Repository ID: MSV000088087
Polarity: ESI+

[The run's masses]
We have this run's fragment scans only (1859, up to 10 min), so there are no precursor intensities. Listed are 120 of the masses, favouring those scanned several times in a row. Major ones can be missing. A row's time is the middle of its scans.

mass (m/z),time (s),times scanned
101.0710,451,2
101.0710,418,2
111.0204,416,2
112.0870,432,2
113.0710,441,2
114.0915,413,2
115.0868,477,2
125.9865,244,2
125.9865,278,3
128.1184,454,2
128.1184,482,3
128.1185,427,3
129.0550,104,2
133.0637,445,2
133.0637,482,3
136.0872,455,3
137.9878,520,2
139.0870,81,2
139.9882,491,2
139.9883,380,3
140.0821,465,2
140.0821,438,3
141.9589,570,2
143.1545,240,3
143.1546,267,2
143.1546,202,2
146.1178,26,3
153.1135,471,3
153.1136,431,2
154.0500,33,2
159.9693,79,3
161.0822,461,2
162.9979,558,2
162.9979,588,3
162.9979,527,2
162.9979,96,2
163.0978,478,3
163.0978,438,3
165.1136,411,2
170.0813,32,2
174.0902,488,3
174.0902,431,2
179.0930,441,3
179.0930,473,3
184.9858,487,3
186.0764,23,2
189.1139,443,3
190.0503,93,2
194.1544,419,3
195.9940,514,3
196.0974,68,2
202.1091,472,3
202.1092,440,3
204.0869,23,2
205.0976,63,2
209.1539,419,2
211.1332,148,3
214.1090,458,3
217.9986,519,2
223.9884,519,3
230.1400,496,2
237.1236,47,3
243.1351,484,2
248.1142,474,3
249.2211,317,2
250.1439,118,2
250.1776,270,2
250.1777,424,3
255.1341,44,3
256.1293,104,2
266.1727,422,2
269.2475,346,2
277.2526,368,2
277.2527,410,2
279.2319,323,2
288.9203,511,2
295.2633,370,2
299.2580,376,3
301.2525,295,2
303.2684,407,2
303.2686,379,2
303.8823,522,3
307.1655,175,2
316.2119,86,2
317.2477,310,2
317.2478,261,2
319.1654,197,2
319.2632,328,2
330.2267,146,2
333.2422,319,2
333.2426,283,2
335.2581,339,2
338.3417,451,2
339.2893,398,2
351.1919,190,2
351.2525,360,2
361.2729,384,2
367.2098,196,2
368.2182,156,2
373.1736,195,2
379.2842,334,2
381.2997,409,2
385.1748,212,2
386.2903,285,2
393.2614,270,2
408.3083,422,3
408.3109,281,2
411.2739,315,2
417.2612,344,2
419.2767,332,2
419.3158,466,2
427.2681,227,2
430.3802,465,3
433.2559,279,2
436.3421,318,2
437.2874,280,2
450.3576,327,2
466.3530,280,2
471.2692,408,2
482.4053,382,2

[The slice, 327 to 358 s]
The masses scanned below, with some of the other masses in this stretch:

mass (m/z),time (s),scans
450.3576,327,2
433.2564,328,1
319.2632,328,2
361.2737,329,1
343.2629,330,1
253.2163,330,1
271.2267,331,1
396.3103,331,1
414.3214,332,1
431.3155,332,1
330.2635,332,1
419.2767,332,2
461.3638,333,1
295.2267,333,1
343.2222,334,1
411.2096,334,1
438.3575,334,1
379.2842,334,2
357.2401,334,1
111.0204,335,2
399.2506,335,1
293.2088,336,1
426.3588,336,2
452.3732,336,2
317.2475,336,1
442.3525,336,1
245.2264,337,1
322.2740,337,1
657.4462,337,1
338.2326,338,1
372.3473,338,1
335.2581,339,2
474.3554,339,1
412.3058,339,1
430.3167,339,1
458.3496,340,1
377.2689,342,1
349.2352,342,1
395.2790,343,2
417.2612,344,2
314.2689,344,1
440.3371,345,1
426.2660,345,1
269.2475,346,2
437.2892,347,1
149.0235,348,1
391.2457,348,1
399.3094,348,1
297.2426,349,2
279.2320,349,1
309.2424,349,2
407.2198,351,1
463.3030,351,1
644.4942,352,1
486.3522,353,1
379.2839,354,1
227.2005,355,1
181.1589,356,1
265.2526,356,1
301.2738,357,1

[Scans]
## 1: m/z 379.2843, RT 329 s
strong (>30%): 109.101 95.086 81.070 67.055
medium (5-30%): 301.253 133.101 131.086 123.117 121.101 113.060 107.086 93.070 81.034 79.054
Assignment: Composition C23H39O4+; not identified further.
Fragment ions: 301.253: C21H33O+ (C2H6O3 lost); 133.101: C10H13+; 131.086: C10H11+; 123.117: C9H15+; 121.101: C9H13+; 113.060: C6H9O2+; 109.101: C8H13+; 107.086: C8H11+; 95.086: C7H11+; 93.070: C7H9+; 81.070: C6H9+; 81.034: C5H5O+; 79.054: C6H7+; 67.055: C5H7+

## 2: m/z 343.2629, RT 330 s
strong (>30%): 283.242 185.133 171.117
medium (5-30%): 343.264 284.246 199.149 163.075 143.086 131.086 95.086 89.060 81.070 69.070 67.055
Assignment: Losses from the precursor: C2H4O2 to 283.242. Low-mass fragments fit 171.117 C13H15+, 143.086 C11H11+, 131.086 C10H11+, 95.086 C7H11+, 89.060 C4H9O2+, 81.070 C6H9+, 69.070 C5H9+, 67.055 C5H7+. No confident formula. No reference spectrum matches.

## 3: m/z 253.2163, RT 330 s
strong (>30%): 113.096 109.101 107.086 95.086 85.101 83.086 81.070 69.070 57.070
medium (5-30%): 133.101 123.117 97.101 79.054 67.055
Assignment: Composition C16H29O2+; not identified further.
Fragment ions: 133.101: C10H13+; 123.117: C9H15+; 113.096: C7H13O+; 109.101: C8H13+; 107.086: C8H11+; 97.101: C7H13+; 95.086: C7H11+; 85.101: C6H13+; 83.086: C6H11+; 81.070: C6H9+; 79.054: C6H7+; 69.070: C5H9+; 67.055: C5H7+; 57.070: C4H9+

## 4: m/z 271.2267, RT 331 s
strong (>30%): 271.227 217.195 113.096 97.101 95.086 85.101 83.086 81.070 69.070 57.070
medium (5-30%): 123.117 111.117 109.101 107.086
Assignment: Ion C16H31O3+, likely [M+H]+ of C16H30O3; structure open.
Fragment ions: 271.227: C16H31O3+ (precursor); 217.195: C16H25+ (3 H2O lost); 123.117: C9H15+; 113.096: C7H13O+; 111.117: C8H15+; 109.101: C8H13+; 107.086: C8H11+; 97.101: C7H13+; 95.086: C7H11+; 85.101: C6H13+; 83.086: C6H11+; 81.070: C6H9+; 69.070: C5H9+; 57.070: C4H9+

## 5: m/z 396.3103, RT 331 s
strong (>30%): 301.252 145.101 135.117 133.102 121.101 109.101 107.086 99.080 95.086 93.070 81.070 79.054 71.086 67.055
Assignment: Composition C23H42NO4+; not identified further.
Fragment ions: 301.252: C21H33O+; 145.101: C11H13+; 135.117: C10H15+; 133.102: C10H13+; 121.101: C9H13+; 109.101: C8H13+; 107.086: C8H11+; 99.080: C6H11O+; 95.086: C7H11+; 93.070: C7H9+; 81.070: C6H9+; 79.054: C6H7+; 71.086: C5H11+; 67.055: C5H7+

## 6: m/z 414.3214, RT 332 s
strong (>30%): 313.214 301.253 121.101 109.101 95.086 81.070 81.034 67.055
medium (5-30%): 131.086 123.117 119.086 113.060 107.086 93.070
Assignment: Ion C23H44NO5+, likely [M+NH4]+ of C23H40O5; structure open.
Fragment ions: 301.253: C21H33O+; 131.086: C10H11+; 123.117: C9H15+; 121.101: C9H13+; 119.086: C9H11+; 113.060: C6H9O2+; 109.101: C8H13+; 107.086: C8H11+; 95.086: C7H11+; 93.070: C7H9+; 81.070: C6H9+; 81.034: C5H5O+; 67.055: C5H7+

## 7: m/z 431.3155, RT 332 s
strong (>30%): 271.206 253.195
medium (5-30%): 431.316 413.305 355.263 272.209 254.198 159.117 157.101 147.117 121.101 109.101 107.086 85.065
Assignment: Composition C27H43O4+; not identified further.
Fragment ions: 431.316: C27H43O4+ (precursor); 413.305: C27H41O3+ (H2O lost); 355.263: C24H35O2+ (C3H8O2 lost); 271.206: C19H27O+; 253.195: C19H25+; 159.117: C12H15+; 157.101: C12H13+; 147.117: C11H15+; 121.101: C9H13+; 109.101: C8H13+; 107.086: C8H11+; 85.065: C5H9O+

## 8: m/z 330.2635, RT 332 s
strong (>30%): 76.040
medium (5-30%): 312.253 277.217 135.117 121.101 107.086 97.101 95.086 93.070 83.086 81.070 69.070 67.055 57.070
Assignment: Composition C18H36NO4+; not identified further.
Fragment ions: 312.253: C18H34NO3+ (H2O lost); 277.217: C18H29O2+ (2 H2O + NH3 lost); 135.117: C10H15+; 121.101: C9H13+; 107.086: C8H11+; 97.101: C7H13+; 95.086: C7H11+; 93.070: C7H9+; 83.086: C6H11+; 81.070: C6H9+; 76.040: C2H6NO2+; 69.070: C5H9+; 67.055: C5H7+; 57.070: C4H9+

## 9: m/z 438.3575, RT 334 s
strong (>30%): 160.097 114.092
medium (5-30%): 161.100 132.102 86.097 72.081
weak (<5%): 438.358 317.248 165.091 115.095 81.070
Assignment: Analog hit: FA 19:1 amide of leucine | [M+H]+ | delta +27.9949 | +CO. Formula C26H47NO4, [M+H]+. The formula is firmer than the structure.
Fragment ions: 438.358: C26H48NO4+ (precursor); 160.097: C7H14NO3+; 132.102: C6H14NO2+; 114.092: C6H12NO+; 86.097: C5H12N+; 81.070: C6H9+

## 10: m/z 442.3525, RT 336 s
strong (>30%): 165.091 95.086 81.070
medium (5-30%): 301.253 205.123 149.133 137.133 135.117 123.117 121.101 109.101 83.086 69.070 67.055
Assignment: Precursor ion composition C25H48NO5+; no structure assigned.
Fragment ions: 205.123: C13H17O2+; 165.091: C10H13O2+; 149.133: C11H17+; 137.133: C10H17+; 135.117: C10H15+; 123.117: C9H15+; 121.101: C9H13+; 109.101: C8H13+; 95.086: C7H11+; 83.086: C6H11+; 81.070: C6H9+; 69.070: C5H9+; 67.055: C5H7+

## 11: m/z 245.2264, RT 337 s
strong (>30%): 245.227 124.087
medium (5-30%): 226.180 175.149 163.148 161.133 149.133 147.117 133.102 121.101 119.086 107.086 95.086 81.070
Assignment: Composition C18H29+; not identified further.

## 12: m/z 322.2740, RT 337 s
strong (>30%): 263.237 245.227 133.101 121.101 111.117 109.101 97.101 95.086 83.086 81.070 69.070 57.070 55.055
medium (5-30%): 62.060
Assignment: Composition C20H36NO2+; not identified further.
Fragment ions: 263.237: C18H31O+ (C2H5NO lost); 245.227: C18H29+ (C2H7NO2 lost); 133.101: C10H13+; 121.101: C9H13+; 111.117: C8H15+; 109.101: C8H13+; 97.101: C7H13+; 95.086: C7H11+; 83.086: C6H11+; 81.070: C6H9+; 69.070: C5H9+; 62.060: C2H8NO+; 57.070: C4H9+; 55.055: C4H7+

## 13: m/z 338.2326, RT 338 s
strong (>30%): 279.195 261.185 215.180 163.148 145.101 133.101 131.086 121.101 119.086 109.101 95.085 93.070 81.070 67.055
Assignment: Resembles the [M+CH3CN+H]+ spectrum of Nephromopsic acid (CCCCCCCCCCCCCC1OC(=O)C(C)C1C(=O)O, m/z 368.2795); the precursor differs by -C2H6. Likely C17H28O4, observed as [M+CH3CN+H]+. The link is tentative.
Fragment ions: 279.195: C17H27O3+ (C2H5NO lost); 261.185: C17H25O2+ (C2H7NO2 lost); 215.180: C16H23+; 145.101: C11H13+; 133.101: C10H13+; 131.086: C10H11+; 121.101: C9H13+; 119.086: C9H11+; 109.101: C8H13+; 95.085: C7H11+; 93.070: C7H9+; 81.070: C6H9+; 67.055: C5H7+

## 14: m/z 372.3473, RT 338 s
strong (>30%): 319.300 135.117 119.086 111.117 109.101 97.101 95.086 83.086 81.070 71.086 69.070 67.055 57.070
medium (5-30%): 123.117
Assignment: Composition C22H46NO3+; not identified further.
Fragment ions: 319.300: C22H39O+ (2 H2O + NH3 lost); 135.117: C10H15+; 123.117: C9H15+; 119.086: C9H11+; 111.117: C8H15+; 109.101: C8H13+; 97.101: C7H13+; 95.086: C7H11+; 83.086: C6H11+; 81.070: C6H9+; 71.086: C5H11+; 69.070: C5H9+; 67.055: C5H7+; 57.070: C4H9+

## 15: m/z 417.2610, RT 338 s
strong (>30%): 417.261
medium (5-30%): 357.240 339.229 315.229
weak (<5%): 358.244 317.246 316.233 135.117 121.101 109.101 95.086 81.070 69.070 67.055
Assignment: Ion C23H38NaO5+, likely [M+Na]+ of C23H38O5; structure open.
Fragment ions: 417.261: C23H38NaO5+ (precursor); 357.240: C21H34NaO3+ (C2H4O2 lost); 339.229: C21H32NaO2+ (C2H6O3 lost); 317.246: C19H34NaO2+; 315.229: C19H32NaO2+; 135.117: C10H15+; 121.101: C9H13+; 109.101: C8H13+; 95.086: C7H11+; 81.070: C6H9+; 69.070: C5H9+; 67.055: C5H7+

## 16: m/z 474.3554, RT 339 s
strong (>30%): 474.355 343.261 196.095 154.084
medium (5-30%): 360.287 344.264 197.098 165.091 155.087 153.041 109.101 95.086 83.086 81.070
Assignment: Low-mass fragments fit 165.091 C10H13O2+, 109.101 C8H13+, 95.086 C7H11+, 83.086 C6H11+, 81.070 C6H9+. No confident formula. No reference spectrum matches.

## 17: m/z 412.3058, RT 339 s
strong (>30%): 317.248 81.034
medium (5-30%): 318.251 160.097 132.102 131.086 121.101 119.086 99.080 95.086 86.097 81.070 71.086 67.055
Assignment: Comes out with scan 15, and the two masses fit one molecule, C23H38O5, as [M+Na]+ there and [M+NH4]+ here. So this ion is probably C23H42NO5+.
Fragment ions: 317.248: C21H33O2+; 160.097: C7H14NO3+; 131.086: C10H11+; 121.101: C9H13+; 119.086: C9H11+; 99.080: C6H11O+; 95.086: C7H11+; 81.070: C6H9+; 81.034: C5H5O+; 71.086: C5H11+; 67.055: C5H7+

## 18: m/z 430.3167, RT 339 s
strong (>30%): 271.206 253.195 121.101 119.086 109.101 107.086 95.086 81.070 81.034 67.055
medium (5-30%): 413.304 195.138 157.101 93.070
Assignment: Ion C23H44NO6+, likely [M+NH4]+ of C23H40O6; structure open.
Fragment ions: 195.138: C12H19O2+; 157.101: C12H13+; 121.101: C9H13+; 119.086: C9H11+; 109.101: C8H13+; 107.086: C8H11+; 95.086: C7H11+; 93.070: C7H9+; 81.070: C6H9+; 81.034: C5H5O+; 67.055: C5H7+

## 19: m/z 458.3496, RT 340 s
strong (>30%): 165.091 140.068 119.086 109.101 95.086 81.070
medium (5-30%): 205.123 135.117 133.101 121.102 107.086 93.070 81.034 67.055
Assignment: Low-mass fragments fit 135.117 C10H15+, 133.101 C10H13+, 121.102 C9H13+, 119.086 C9H11+, 109.101 C8H13+, 107.086 C8H11+, 95.086 C7H11+, 93.070 C7H9+, 81.070 C6H9+, 81.034 C5H5O+, 67.055 C5H7+. No confident formula. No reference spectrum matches.

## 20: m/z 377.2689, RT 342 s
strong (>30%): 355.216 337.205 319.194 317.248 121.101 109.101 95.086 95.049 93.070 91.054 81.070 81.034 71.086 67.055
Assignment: Composition C23H37O4+; not identified further.
Fragment ions: 317.248: C21H33O2+ (C2H4O2 lost); 121.101: C9H13+; 109.101: C8H13+; 95.086: C7H11+; 95.049: C6H7O+; 93.070: C7H9+; 91.054: C7H7+; 81.070: C6H9+; 81.034: C5H5O+; 71.086: C5H11+; 67.055: C5H7+

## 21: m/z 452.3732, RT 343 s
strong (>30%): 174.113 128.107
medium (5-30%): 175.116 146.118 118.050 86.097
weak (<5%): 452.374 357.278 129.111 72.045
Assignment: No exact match. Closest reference: FA 19:1 amide of leucine ([M+H]+ 410.3629), shifted by +42.0106 (+C2H2O). So [M+H]+ of C27H49NO4. The link is tentative.
Fragment ions: 452.374: C27H50NO4+ (precursor); 174.113: C8H16NO3+; 128.107: C7H14NO+; 86.097: C5H12N+

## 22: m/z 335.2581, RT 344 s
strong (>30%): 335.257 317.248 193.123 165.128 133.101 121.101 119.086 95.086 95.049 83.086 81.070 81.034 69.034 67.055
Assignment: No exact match. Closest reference: 14-(hydroxymethyl)-5,9-dimethyltetracyclo[11.2.1.0,.0,]hexadecan-5-ol, CC1(O)CCCC2(C)C1CCC13CC(CO)C(CCC12)C3 ([M+H]+ 293.2475), shifted by +42.0106 (+C2H2O). Likely C21H34O3, observed as [M+H]+. Treat the relationship as a lead only.
Fragment ions: 335.257: C21H35O3+ (precursor); 193.123: C12H17O2+; 165.128: C11H17O+; 133.101: C10H13+; 121.101: C9H13+; 119.086: C9H11+; 95.086: C7H11+; 95.049: C6H7O+; 83.086: C6H11+; 81.070: C6H9+; 81.034: C5H5O+; 67.055: C5H7+

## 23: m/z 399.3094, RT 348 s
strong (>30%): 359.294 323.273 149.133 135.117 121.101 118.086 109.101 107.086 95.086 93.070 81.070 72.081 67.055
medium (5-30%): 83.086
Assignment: Low-mass fragments fit 149.133 C11H17+, 135.117 C10H15+, 121.101 C9H13+, 118.086 C5H12NO2+, 109.101 C8H13+, 107.086 C8H11+, 95.086 C7H11+, 93.070 C7H9+, 83.086 C6H11+, 81.070 C6H9+, 72.081 C4H10N+, 67.055 C5H7+. No confident formula. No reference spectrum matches.

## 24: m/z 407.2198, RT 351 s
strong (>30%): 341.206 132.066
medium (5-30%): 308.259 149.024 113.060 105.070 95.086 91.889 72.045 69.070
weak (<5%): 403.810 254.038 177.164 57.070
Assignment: Tentative composition C24H32NaO4+. This scan alone may not settle the call.

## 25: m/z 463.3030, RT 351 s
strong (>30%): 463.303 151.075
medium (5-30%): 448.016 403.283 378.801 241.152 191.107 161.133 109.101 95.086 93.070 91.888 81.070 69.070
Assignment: Tentative composition C25H44NaO6+. This scan alone may not settle the call.
Fragment ions: 463.303: C25H44NaO6+ (precursor); 403.283: C23H40NaO4+ (C2H4O2 lost); 191.107: C12H15O2+; 161.133: C12H17+; 151.075: C9H11O2+; 109.101: C8H13+; 95.086: C7H11+; 93.070: C7H9+; 81.070: C6H9+; 69.070: C5H9+

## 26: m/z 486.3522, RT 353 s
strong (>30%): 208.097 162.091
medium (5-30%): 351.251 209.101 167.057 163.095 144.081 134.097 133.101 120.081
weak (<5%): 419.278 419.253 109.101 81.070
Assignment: Low-mass fragments fit 167.057 C6H7N4O2+, 144.081 C10H10N+, 134.097 C9H12N+, 133.101 C10H13+, 120.081 C8H10N+. No confident formula. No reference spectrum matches.

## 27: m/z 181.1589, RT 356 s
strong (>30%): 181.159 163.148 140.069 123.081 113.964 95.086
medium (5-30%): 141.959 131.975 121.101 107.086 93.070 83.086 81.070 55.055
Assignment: Tentative composition C12H21O+.
Fragment ions: 181.159: C12H21O+ (precursor); 163.148: C12H19+ (H2O lost); 123.081: C8H11O+ (C4H10 lost); 121.101: C9H13+ (C3H8O lost); 107.086: C8H11+ (C4H10O lost); 95.086: C7H11+ (C5H10O lost); 93.070: C7H9+ (C5H12O lost); 83.086: C6H11+ (C6H10O lost); 81.070: C6H9+; 55.055: C4H7+

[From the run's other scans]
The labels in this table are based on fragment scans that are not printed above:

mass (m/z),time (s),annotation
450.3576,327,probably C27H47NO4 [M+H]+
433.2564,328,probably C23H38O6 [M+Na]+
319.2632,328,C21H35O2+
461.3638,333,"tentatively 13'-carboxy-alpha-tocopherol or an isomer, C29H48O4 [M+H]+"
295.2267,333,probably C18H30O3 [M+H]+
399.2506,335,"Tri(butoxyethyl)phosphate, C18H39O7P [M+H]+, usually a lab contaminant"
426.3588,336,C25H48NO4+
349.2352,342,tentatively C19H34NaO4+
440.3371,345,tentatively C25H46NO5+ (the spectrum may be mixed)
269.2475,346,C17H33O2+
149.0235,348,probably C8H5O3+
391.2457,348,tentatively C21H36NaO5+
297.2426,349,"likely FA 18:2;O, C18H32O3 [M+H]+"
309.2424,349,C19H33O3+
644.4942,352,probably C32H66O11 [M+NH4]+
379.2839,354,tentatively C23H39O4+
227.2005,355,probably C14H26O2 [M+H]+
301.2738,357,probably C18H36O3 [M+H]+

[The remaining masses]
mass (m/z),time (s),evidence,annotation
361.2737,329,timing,probably [M+H-2H2O]+ of the molecule that gives 414.3214 (C23H40O5)
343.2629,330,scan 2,unknown
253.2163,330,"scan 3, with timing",probably [M+H-H2O]+ of the molecule that gives 271.2267 (C16H30O3)
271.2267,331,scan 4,probably C16H30O3 [M+H]+
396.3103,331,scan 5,C23H42NO4+
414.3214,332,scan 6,probably C23H40O5 [M+NH4]+
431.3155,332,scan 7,C27H43O4+
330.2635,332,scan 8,C18H36NO4+
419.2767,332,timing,probably [M+Na]+ of the molecule that gives 414.3214 (C23H40O5)
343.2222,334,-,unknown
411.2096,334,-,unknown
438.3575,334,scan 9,probably C26H47NO4 [M+H]+
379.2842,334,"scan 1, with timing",probably [M+H-H2O]+ of the molecule that gives 414.3214 (C23H40O5)
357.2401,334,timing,probably [M+Na]+ of the molecule that gives 335.2581 (C21H34O3)
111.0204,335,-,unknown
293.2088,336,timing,probably [M+Na]+ of the molecule that gives 271.2267 (C16H30O3)
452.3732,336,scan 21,probably C27H49NO4 [M+H]+
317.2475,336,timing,probably [M+H-H2O]+ of the molecule that gives 335.2581 (C21H34O3)
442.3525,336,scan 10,C25H48NO5+
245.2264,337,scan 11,probably C18H29+
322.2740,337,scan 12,C20H36NO2+
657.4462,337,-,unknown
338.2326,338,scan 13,probably C17H28O4 [M+CH3CN+H]+
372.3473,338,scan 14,C22H46NO3+
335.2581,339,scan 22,probably C21H34O3 [M+H]+
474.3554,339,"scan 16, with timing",probably [M+Na]+ of the molecule that gives 452.3732 (C27H49NO4)
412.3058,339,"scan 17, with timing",probably [M+NH4]+ of the molecule that gives 417.2612 (C23H38O5)
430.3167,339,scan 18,probably C23H40O6 [M+NH4]+
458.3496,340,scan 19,unknown
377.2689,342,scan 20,C23H37O4+
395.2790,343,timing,probably [M+H]+ of the molecule that gives 417.2612 (C23H38O5)
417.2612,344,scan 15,probably C23H38O5 [M+Na]+
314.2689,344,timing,probably [M+NH4]+ of the molecule that gives 297.2426 (likely FA 18:2;O)
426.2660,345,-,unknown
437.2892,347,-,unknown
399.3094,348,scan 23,unknown
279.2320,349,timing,probably [M+H-H2O]+ of the molecule that gives 297.2426 (likely FA 18:2;O)
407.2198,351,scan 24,tentatively C24H32NaO4+
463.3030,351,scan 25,tentatively C25H44NaO6+
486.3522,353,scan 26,unknown
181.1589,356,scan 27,tentatively C12H21O+
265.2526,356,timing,probably [M+H-2H2O]+ of the molecule that gives 301.2738 (C18H36O3)

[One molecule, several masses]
- At 331 s, 3 masses probably come from one molecule, C16H30O3: 271.2267 [M+H]+, 293.2088 [M+Na]+ and 253.2163 [M+H-H2O]+.
- At 332 s, 4 masses probably come from one molecule, C23H40O5: 414.3214 [M+NH4]+, 419.2767 [M+Na]+, 379.2842 [M+H-H2O]+ and 361.2737 [M+H-2H2O]+.
- At 336 s, 2 masses probably come from one molecule, C27H49NO4: 452.3732 [M+H]+ and 474.3554 [M+Na]+.
- At 339 s, 3 masses probably come from one molecule, C21H34O3: 335.2581 [M+H]+, 357.2401 [M+Na]+ and 317.2475 [M+H-H2O]+.
- At 344 s, 3 masses probably come from one molecule, C23H38O5: 417.2612 [M+Na]+, 395.2790 [M+H]+ and 412.3058 [M+NH4]+.
- At 349 s, 3 masses probably come from one molecule, likely FA 18:2;O (C18H32O3): 297.2426 [M+H]+, 314.2689 [M+NH4]+ and 279.2320 [M+H-H2O]+.
- At 357 s, 2 masses probably come from one molecule, C18H36O3: 301.2738 [M+H]+ and 265.2526 [M+H-2H2O]+.